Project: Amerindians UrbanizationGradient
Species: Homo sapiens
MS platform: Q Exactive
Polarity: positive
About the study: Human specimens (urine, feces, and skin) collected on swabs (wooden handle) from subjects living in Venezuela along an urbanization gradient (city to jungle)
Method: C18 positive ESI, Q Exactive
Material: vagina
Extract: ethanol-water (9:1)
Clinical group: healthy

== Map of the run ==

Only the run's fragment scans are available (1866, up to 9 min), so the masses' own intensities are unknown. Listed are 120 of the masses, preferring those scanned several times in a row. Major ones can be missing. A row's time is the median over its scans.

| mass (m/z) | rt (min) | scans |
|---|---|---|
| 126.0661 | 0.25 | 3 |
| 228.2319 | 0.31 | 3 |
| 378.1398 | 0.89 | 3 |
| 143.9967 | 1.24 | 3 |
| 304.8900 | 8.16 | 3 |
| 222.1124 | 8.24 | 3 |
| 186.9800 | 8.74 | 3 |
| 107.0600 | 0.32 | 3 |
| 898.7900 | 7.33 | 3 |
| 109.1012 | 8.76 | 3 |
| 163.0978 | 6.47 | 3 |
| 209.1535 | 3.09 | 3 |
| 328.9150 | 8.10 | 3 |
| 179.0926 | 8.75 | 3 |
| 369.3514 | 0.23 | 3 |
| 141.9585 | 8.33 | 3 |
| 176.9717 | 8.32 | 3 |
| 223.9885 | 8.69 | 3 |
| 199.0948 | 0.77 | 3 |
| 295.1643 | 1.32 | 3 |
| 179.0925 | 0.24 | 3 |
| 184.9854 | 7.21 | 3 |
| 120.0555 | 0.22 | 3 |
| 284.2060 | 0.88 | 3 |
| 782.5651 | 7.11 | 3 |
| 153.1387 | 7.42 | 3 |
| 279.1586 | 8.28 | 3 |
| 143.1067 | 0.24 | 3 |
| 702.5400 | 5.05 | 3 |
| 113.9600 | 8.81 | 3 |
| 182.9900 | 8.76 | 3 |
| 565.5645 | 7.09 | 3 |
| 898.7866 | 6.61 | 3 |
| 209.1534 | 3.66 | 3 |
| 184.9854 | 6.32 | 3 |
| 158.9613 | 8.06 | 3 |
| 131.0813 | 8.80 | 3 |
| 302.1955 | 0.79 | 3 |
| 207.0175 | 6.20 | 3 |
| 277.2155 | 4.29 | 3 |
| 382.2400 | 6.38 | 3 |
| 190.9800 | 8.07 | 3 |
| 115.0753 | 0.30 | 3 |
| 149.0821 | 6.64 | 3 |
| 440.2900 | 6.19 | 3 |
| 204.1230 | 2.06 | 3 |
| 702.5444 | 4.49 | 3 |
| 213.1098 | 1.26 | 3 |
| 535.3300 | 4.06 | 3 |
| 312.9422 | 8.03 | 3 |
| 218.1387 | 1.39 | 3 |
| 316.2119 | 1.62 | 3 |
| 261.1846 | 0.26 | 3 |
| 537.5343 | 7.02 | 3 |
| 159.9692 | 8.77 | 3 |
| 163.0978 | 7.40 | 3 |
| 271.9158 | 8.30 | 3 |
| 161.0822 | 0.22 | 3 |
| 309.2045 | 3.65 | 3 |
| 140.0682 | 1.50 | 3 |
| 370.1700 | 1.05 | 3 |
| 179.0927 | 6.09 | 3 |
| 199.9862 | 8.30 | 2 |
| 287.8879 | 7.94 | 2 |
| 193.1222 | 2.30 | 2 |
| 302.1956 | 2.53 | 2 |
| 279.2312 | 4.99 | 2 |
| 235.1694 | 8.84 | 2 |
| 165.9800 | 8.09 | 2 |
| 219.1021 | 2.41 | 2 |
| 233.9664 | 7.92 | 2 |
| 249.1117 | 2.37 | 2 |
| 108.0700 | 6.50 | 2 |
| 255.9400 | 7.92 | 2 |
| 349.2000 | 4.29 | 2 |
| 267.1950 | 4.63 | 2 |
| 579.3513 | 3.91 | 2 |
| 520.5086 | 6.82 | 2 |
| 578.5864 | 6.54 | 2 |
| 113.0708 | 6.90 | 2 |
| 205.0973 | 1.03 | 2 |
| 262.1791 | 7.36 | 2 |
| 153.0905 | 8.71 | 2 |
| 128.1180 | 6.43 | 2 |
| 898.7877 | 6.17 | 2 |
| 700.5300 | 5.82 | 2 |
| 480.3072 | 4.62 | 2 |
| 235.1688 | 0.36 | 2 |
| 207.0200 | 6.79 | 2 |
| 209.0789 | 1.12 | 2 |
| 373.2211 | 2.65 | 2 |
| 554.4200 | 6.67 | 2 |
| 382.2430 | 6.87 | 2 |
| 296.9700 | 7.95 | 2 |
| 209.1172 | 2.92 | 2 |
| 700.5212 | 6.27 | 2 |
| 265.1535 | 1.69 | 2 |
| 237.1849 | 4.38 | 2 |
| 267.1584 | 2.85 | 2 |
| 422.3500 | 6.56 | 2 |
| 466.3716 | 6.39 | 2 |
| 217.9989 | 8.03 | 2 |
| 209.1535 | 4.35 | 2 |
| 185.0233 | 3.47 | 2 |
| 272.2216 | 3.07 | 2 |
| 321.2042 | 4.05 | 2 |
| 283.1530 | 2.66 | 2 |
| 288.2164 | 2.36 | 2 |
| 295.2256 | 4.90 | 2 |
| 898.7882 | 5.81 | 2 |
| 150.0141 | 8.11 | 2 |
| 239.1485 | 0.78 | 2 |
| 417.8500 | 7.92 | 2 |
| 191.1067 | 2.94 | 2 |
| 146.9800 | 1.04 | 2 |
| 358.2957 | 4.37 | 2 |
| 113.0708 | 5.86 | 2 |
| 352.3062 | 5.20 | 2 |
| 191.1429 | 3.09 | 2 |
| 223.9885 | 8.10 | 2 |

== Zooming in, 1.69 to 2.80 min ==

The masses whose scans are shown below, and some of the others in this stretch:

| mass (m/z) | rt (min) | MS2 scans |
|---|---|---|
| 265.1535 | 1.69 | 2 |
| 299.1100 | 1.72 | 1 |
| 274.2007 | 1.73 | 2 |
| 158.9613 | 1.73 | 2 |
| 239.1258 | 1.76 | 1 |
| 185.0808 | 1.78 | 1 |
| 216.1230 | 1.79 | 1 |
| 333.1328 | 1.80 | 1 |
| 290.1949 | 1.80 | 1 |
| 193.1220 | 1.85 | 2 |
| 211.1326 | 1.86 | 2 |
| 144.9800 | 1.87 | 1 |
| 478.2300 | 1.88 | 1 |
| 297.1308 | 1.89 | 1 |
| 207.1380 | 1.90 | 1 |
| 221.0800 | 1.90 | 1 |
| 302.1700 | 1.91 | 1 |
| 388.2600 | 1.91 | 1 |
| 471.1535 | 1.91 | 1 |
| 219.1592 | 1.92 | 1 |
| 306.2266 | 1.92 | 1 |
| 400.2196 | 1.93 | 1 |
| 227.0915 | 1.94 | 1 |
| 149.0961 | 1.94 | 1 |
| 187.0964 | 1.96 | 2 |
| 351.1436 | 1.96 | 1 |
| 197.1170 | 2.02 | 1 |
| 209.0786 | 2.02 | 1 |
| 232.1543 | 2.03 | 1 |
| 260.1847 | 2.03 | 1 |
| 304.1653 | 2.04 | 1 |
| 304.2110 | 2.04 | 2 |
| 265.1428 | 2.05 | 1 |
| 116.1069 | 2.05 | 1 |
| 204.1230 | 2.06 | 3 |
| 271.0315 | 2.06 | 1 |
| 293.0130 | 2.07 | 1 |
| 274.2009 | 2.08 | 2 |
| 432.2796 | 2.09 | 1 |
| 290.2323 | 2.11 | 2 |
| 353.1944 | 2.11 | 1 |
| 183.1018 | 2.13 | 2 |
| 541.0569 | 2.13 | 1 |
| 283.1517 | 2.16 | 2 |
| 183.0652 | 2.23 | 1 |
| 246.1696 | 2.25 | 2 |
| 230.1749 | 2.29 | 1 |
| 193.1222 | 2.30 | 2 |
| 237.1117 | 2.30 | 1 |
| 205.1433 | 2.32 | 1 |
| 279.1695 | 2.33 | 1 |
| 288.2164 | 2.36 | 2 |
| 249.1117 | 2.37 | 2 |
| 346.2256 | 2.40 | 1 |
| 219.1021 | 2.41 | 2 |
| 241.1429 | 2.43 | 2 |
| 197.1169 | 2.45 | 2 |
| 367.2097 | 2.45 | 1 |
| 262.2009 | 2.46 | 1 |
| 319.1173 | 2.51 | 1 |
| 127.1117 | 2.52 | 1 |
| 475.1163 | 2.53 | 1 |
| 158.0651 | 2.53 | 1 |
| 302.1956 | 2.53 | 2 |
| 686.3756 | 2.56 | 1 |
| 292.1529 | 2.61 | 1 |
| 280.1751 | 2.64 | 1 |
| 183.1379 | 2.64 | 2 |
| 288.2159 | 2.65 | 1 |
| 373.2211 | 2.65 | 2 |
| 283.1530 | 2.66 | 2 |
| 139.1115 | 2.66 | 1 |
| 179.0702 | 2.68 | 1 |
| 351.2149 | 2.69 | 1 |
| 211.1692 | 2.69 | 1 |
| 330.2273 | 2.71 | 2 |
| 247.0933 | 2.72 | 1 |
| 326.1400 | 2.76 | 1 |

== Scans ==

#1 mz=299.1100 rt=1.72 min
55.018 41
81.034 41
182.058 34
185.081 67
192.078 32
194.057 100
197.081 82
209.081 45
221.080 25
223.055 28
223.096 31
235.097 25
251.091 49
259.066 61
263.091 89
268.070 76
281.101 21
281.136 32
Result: Losses from the precursor: H2O to 281.101. Small ions: 81.034 C5H5O+, 55.018 C3H3O+.

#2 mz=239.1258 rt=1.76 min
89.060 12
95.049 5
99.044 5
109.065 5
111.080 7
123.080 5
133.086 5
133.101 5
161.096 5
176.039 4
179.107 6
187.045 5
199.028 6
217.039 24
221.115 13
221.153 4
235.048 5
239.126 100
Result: Losses from the precursor: H2O to 221.115. Small ions: 133.101 C10H13+, 89.060 C4H9O2+. Often a marker: 89.060 (polyethylene glycol unit); isomers are possible.

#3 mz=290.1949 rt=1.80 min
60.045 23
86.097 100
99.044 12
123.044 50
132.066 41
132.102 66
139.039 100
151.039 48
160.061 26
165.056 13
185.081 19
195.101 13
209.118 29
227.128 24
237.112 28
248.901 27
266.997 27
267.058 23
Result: Best ion formula, uncertain: C14H28NO5+. This scan alone may not settle the call.
Fragment ions: 227.128 C12H19O4+ | 209.118 C12H17O3+ | 195.101 C11H15O3+ | 160.061 C6H10NO4+ | 151.039 C8H7O3+ | 139.039 C7H7O3+ | 132.102 C6H14NO2+ | 132.066 C5H10NO3+ | 123.044 C7H7O2+ | 99.044 C5H7O2+ | 86.097 C5H12N+ | 60.045 C2H6NO+

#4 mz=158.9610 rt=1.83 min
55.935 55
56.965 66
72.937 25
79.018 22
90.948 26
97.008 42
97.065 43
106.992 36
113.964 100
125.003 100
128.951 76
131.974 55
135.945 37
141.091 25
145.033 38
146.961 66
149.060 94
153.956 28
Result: Likely iron adduct ion: FeC3H5NO3+.

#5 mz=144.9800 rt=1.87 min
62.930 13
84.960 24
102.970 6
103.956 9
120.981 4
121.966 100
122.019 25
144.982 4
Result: Likely inorganic or metal-containing ion.

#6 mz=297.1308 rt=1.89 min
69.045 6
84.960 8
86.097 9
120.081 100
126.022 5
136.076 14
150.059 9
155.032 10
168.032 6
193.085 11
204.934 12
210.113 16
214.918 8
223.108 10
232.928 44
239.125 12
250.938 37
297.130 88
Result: Small ions: 120.081 C8H10N+, 86.097 C5H12N+, 69.045 C3H5N2+. Often a marker: 120.081 (phenylalanine immonium); isomers are possible.

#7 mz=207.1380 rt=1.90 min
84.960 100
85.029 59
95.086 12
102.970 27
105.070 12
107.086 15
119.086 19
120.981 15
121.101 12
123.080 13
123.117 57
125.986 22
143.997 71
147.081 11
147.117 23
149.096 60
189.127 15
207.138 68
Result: The ion is C13H19O2+.
Fragment ions: 207.138 C13H19O2+ (precursor) | 189.127 C13H17O+ (loss of H2O) | 149.096 C10H13O+ (loss of C3H6O) | 147.117 C11H15+ (loss of C2H4O2) | 147.081 C10H11O+ (loss of C3H8O) | 123.117 C9H15+ (loss of C4H4O2) | 123.080 C8H11O+ (loss of C5H8O) | 119.086 C9H11+ (loss of C4H8O2) | 107.086 C8H11+ | 105.070 C8H9+ | 95.086 C7H11+ | 85.029 C4H5O2+

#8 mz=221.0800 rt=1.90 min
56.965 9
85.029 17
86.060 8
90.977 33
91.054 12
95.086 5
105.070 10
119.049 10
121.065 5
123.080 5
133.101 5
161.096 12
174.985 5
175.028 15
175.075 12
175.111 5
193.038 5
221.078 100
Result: Losses from the precursor: CH2O2 to 175.075. Small ions: 133.101 C10H13+, 121.065 C8H9O+, 105.070 C8H9+, 95.086 C7H11+, 91.054 C7H7+, 86.060 C4H8NO+, 85.029 C4H5O2+. Often a marker: 91.054 (benzyl or tropylium); isomers are possible.

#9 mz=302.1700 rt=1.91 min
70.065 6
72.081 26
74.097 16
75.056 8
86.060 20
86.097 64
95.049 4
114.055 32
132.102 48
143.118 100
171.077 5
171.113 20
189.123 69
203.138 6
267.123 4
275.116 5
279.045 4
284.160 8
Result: Likely formula C13H23N3O5 ([M+H]+, ion C13H24N3O5+).
Fragment ions: 284.160 C13H22N3O4+ (loss of H2O) | 203.138 C9H19N2O3+ (loss of C4H5NO2) | 189.123 C8H17N2O3+ | 171.113 C8H15N2O2+ | 171.077 C7H11N2O3+ | 143.118 C7H15N2O+ | 132.102 C6H14NO2+ | 114.055 C5H8NO2+ | 95.049 C6H7O+ | 86.097 C5H12N+ | 86.060 C4H8NO+ | 75.056 C2H7N2O+ | 74.097 C4H12N+ | 72.081 C4H10N+ | 70.065 C4H8N+

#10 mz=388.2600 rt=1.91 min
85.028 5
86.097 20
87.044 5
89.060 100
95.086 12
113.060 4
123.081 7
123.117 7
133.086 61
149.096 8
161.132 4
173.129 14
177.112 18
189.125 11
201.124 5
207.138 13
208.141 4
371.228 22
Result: Small ions: 123.117 C9H15+, 95.086 C7H11+, 89.060 C4H9O2+, 87.044 C4H7O2+, 86.097 C5H12N+. Often a marker: 89.060 (polyethylene glycol unit), 86.097 (leucine or isoleucine immonium); isomers are possible.

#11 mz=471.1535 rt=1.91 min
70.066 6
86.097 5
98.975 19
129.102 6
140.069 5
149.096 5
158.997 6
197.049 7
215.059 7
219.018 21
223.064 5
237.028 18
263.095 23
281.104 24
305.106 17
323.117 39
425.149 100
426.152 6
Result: Candidate ion formulas, none certain: C19H27N4O8S+, score 0.09. Losses from the precursor: CH2O2 to 425.149. Small ions: 86.097 C5H12N+, 70.066 C4H8N+.

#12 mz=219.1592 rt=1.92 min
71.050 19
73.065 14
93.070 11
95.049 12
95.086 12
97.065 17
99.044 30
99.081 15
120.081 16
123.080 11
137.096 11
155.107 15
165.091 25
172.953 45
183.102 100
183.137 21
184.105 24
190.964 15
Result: Losses from the precursor: 2 H2O to 183.137. Small ions: 120.081 C8H10N+, 73.065 C4H9O+, 71.050 C4H7O+. Often a marker: 120.081 (phenylalanine immonium); isomers are possible.

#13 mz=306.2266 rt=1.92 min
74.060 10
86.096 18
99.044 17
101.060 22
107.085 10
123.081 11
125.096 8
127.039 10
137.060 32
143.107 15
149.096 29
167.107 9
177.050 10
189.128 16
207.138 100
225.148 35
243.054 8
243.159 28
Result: Likely formula C15H28O5 ([M+NH4]+, ion C15H32NO5+).
Fragment ions: 243.159 C13H23O4+ | 225.148 C13H21O3+ | 207.138 C13H19O2+ | 189.128 C13H17O+ | 167.107 C10H15O2+ | 149.096 C10H13O+ | 143.107 C8H15O2+ | 137.060 C8H9O2+ | 127.039 C6H7O3+ | 125.096 C8H13O+ | 123.081 C8H11O+ | 107.085 C8H11+ | 101.060 C5H9O2+ | 99.044 C5H7O2+

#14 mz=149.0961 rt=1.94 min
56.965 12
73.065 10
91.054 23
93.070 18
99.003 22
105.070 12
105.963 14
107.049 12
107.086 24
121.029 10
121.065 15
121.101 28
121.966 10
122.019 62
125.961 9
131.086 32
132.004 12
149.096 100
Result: The ion is C10H13O+.
Fragment ions: 149.096 C10H13O+ (precursor) | 131.086 C10H11+ (loss of H2O) | 121.065 C8H9O+ (loss of C2H4) | 107.086 C8H11+ (loss of C2H2O) | 107.049 C7H7O+ (loss of C3H6) | 105.070 C8H9+ (loss of C2H4O) | 93.070 C7H9+ (loss of C3H4O) | 91.054 C7H7+ (loss of C3H6O) | 73.065 C4H9O+ (loss of C6H4)

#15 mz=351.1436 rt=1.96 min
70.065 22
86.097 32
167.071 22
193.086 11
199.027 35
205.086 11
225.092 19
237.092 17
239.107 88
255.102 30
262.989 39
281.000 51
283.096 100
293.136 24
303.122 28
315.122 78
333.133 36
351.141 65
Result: Losses from the precursor: H2O to 333.133, 2 H2O to 315.122, C6H10O4 to 205.086. Small ions: 86.097 C5H12N+, 70.065 C4H8N+. Often a marker: 86.097 (leucine or isoleucine immonium), 70.065 (proline immonium); isomers are possible.

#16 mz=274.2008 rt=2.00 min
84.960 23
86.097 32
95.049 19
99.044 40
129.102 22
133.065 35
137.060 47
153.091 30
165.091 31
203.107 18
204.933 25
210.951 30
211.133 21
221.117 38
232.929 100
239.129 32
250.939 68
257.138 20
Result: Best ion formula, uncertain: C14H28NO4+. This scan alone may not settle the call. Some main peaks are unassigned, so the spectrum may be mixed.

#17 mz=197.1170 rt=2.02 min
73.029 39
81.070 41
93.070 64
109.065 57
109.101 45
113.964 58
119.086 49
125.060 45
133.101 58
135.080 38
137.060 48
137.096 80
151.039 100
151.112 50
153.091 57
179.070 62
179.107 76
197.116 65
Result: Losses from the precursor: H2O to 179.107, CH2O2 to 151.112, C2H4O2 to 137.096, CH2O2 + H2O to 133.101. Small ions: 133.101 C10H13+, 119.086 C9H11+, 109.101 C8H13+, 109.065 C7H9O+, 93.070 C7H9+, 81.070 C6H9+, 73.029 C3H5O2+.

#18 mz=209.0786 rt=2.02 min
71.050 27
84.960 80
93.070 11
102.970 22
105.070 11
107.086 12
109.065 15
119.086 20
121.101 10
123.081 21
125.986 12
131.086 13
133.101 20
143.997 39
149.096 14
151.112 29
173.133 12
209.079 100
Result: Best ion formula, uncertain: C9H14NaO4+.

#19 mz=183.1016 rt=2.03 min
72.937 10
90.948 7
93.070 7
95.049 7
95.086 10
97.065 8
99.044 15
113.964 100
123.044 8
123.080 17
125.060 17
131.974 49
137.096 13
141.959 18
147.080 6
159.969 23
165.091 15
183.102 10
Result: Likely formula C10H14O3 ([M+H]+, ion C10H15O3+). Some main peaks are unassigned, so the spectrum may be mixed.

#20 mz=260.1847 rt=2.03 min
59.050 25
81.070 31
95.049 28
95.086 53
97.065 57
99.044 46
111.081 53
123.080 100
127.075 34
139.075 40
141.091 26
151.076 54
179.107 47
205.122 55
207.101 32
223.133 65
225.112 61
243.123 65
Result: Likely formula C13H22O4 ([M+NH4]+, ion C13H26NO4+).
Fragment ions: 179.107 C11H15O2+ | 141.091 C8H13O2+ | 139.075 C8H11O2+ | 127.075 C7H11O2+ | 123.080 C8H11O+ | 111.081 C7H11O+ | 99.044 C5H7O2+ | 97.065 C6H9O+ | 95.086 C7H11+ | 95.049 C6H7O+ | 81.070 C6H9+ | 59.050 C3H7O+

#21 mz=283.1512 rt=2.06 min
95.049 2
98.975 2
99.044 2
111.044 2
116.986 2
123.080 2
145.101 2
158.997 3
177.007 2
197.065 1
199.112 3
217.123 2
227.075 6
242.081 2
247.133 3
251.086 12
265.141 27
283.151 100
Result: Best ion formula, uncertain: C13H24NaO5+. This scan alone may not settle the call.

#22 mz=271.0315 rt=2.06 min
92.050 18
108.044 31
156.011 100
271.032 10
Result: Neutral formula C9H10N4O2S2 ([M+H]+); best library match sulfamethizole, SMILES c1(NS(=O)(=O)c2ccc(N)cc2)nnc(C)s1.
Fragment ions: 271.032 C9H11N4O2S2+ (precursor) | 156.011 C6H6NO2S+ (*S(=O)(=O)c1ccc(N)cc1) | 108.044 C6H6NO+ | 92.050 C6H6N+ (*c1ccc(N)cc1)

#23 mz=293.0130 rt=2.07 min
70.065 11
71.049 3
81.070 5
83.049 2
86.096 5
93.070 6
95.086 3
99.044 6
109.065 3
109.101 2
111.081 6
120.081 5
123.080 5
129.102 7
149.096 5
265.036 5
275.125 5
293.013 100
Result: Appears at about the same time as scan 22, and together they fit one molecule, C9H10N4O2S2, as [M+H]+ there and [M+Na]+ here. So this ion is probably C9H10N4NaO2S2+.

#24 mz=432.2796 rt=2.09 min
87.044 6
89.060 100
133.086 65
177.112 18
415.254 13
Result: [M+NH4]+ of C18H38O10, probably Nonaethylene glycol, OCCOCCOCCOCCOCCOCCOCCOCCOCCO.
Fragment ions: 415.254 C18H39O10+ (loss of NH3) | 177.112 C8H17O4+ (*CCOCCOCCOCCO) | 133.086 C6H13O3+ (*CCOCCOCCO) | 89.060 C4H9O2+ (*CCOCCO) | 87.044 C4H7O2+
Chance of each structure for C18H38O10 [M+NH4]+: 88% Nonaethylene glycol, OCCOCCOCCOCCOCCOCCOCCOCCOCCO | 12% something else

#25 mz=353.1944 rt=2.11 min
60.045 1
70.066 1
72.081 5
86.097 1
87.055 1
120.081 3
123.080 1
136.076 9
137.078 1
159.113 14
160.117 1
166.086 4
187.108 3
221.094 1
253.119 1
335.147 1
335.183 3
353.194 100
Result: Candidate ion formulas, none certain: C15H25N6O4+, score 0.26. Small ions: 120.081 C8H10N+, 87.055 C3H7N2O+, 86.097 C5H12N+, 72.081 C4H10N+, 70.066 C4H8N+. Often a marker: 120.081 (phenylalanine immonium); isomers are possible.

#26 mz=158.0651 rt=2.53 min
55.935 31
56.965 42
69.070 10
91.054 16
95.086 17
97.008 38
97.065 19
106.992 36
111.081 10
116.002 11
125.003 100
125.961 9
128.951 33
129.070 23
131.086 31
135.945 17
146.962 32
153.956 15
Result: Small ions: 111.081 C7H11O+, 95.086 C7H11+, 69.070 C5H9+.

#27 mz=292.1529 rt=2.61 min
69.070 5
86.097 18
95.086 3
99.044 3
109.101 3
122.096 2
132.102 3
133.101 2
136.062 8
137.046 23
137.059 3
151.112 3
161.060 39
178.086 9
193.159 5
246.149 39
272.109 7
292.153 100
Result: Losses from the precursor: CH2O2 to 246.149. Small ions: 133.101 C10H13+, 122.096 C8H12N+, 109.101 C8H13+, 99.044 C5H7O2+, 95.086 C7H11+, 86.097 C5H12N+, 69.070 C5H9+. Often a marker: 86.097 (leucine or isoleucine immonium); isomers are possible.

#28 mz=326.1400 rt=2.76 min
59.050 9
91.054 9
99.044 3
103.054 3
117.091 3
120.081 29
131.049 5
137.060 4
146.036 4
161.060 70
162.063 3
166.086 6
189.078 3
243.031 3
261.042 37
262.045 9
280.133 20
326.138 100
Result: Likely formula C19H19NO4 ([M+H]+, ion C19H20NO4+).
Fragment ions: 326.138 C19H20NO4+ (precursor) | 280.133 C18H18NO2+ (loss of CH2O2) | 166.086 C9H12NO2+ | 161.060 C10H9O2+ | 137.060 C8H9O2+ | 131.049 C9H7O+ | 120.081 C8H10N+ | 117.091 C6H13O2+ | 99.044 C5H7O2+ | 91.054 C7H7+ | 59.050 C3H7O+

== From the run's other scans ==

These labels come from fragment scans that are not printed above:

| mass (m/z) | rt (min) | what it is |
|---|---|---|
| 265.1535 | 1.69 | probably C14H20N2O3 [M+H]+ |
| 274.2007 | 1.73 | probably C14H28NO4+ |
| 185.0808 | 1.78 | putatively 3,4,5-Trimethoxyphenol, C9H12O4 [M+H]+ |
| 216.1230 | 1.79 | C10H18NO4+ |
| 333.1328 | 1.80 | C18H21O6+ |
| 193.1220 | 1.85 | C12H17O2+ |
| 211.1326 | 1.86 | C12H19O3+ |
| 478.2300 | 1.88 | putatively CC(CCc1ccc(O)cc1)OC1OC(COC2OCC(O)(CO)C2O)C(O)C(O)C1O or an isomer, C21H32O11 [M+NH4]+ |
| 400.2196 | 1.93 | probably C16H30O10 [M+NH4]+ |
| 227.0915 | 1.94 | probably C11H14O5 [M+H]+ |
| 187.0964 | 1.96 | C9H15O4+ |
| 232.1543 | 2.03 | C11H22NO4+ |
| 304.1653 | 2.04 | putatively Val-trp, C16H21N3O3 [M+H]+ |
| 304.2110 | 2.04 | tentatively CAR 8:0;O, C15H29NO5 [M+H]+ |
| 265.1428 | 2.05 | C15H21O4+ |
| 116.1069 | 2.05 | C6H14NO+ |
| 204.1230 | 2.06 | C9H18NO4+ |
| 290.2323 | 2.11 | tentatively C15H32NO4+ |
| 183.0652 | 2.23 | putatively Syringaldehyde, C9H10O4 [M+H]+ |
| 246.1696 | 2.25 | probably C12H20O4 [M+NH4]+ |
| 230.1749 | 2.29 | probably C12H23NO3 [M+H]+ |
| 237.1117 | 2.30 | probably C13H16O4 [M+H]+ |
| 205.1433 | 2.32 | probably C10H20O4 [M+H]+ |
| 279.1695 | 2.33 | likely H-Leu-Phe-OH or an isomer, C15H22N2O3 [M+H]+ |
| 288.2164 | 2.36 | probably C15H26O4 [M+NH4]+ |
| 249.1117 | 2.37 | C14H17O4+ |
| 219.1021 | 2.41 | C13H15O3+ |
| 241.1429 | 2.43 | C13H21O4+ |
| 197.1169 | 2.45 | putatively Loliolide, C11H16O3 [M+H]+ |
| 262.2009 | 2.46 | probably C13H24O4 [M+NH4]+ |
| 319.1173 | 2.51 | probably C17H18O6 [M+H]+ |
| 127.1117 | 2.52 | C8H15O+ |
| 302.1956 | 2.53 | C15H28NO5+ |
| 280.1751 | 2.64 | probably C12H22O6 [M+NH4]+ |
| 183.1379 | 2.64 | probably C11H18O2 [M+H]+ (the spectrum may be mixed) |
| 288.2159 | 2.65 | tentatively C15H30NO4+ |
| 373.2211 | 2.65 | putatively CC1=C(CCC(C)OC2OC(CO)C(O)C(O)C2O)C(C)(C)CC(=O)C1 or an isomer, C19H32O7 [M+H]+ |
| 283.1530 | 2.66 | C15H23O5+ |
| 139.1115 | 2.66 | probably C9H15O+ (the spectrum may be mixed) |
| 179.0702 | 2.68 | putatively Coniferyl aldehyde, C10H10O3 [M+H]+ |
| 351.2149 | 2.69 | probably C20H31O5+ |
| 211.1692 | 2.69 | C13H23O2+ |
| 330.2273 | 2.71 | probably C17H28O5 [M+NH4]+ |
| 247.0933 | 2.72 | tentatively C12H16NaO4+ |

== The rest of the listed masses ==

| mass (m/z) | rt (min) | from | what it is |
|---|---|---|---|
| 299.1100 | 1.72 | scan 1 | unknown |
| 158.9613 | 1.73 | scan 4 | probably an iron adduct ion |
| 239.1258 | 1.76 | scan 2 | unknown |
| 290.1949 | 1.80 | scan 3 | tentatively C14H28NO5+ |
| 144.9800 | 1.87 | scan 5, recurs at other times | probably an inorganic or metal-containing ion (perhaps background, or a peak's tail) |
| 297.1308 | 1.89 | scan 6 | unknown |
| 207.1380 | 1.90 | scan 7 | C13H19O2+ |
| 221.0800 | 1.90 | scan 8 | unknown |
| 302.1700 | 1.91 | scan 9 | probably C13H23N3O5 [M+H]+ |
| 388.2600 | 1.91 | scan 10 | unknown |
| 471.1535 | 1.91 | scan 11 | unknown |
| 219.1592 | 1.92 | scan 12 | unknown |
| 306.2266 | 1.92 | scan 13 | probably C15H28O5 [M+NH4]+ |
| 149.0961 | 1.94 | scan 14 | C10H13O+ |
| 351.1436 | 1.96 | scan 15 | unknown |
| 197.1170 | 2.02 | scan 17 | unknown |
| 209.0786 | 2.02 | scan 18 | tentatively C9H14NaO4+ |
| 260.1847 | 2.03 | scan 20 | probably C13H22O4 [M+NH4]+ |
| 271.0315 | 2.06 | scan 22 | putatively sulfamethizole, C9H10N4O2S2 [M+H]+, often an added standard |
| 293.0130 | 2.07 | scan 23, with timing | probably [M+Na]+ of the molecule that gives 271.0315 (putatively sulfamethizole), often an added standard |
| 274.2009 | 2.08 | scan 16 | tentatively C14H28NO4+ (the spectrum may be mixed) |
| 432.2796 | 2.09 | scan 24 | likely Nonaethylene glycol, C18H38O10 [M+NH4]+, usually a lab contaminant |
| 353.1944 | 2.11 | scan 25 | unknown |
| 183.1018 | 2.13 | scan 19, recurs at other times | probably C10H14O3 [M+H]+ (the spectrum may be mixed) (perhaps background, or a peak's tail) |
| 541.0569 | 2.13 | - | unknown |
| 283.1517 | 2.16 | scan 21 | tentatively C13H24NaO5+ |
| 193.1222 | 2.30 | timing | probably [M+H-2H2O]+ of the molecule that gives 246.1696 (C12H20O4) |
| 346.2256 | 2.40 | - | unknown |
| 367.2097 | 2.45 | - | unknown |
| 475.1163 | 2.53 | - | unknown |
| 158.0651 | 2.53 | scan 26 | unknown |
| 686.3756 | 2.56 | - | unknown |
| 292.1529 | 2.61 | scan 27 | unknown |
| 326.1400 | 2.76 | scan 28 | probably C19H19NO4 [M+H]+ |

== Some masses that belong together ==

- At 2.06 min, 2 masses probably come from one molecule, putatively sulfamethizole (C9H10N4O2S2), often an added standard: 271.0315 [M+H]+ and 293.0130 [M+Na]+.
- At 2.25 min, 2 masses probably come from one molecule, C12H20O4: 246.1696 [M+NH4]+ and 193.1222 [M+H-2H2O]+.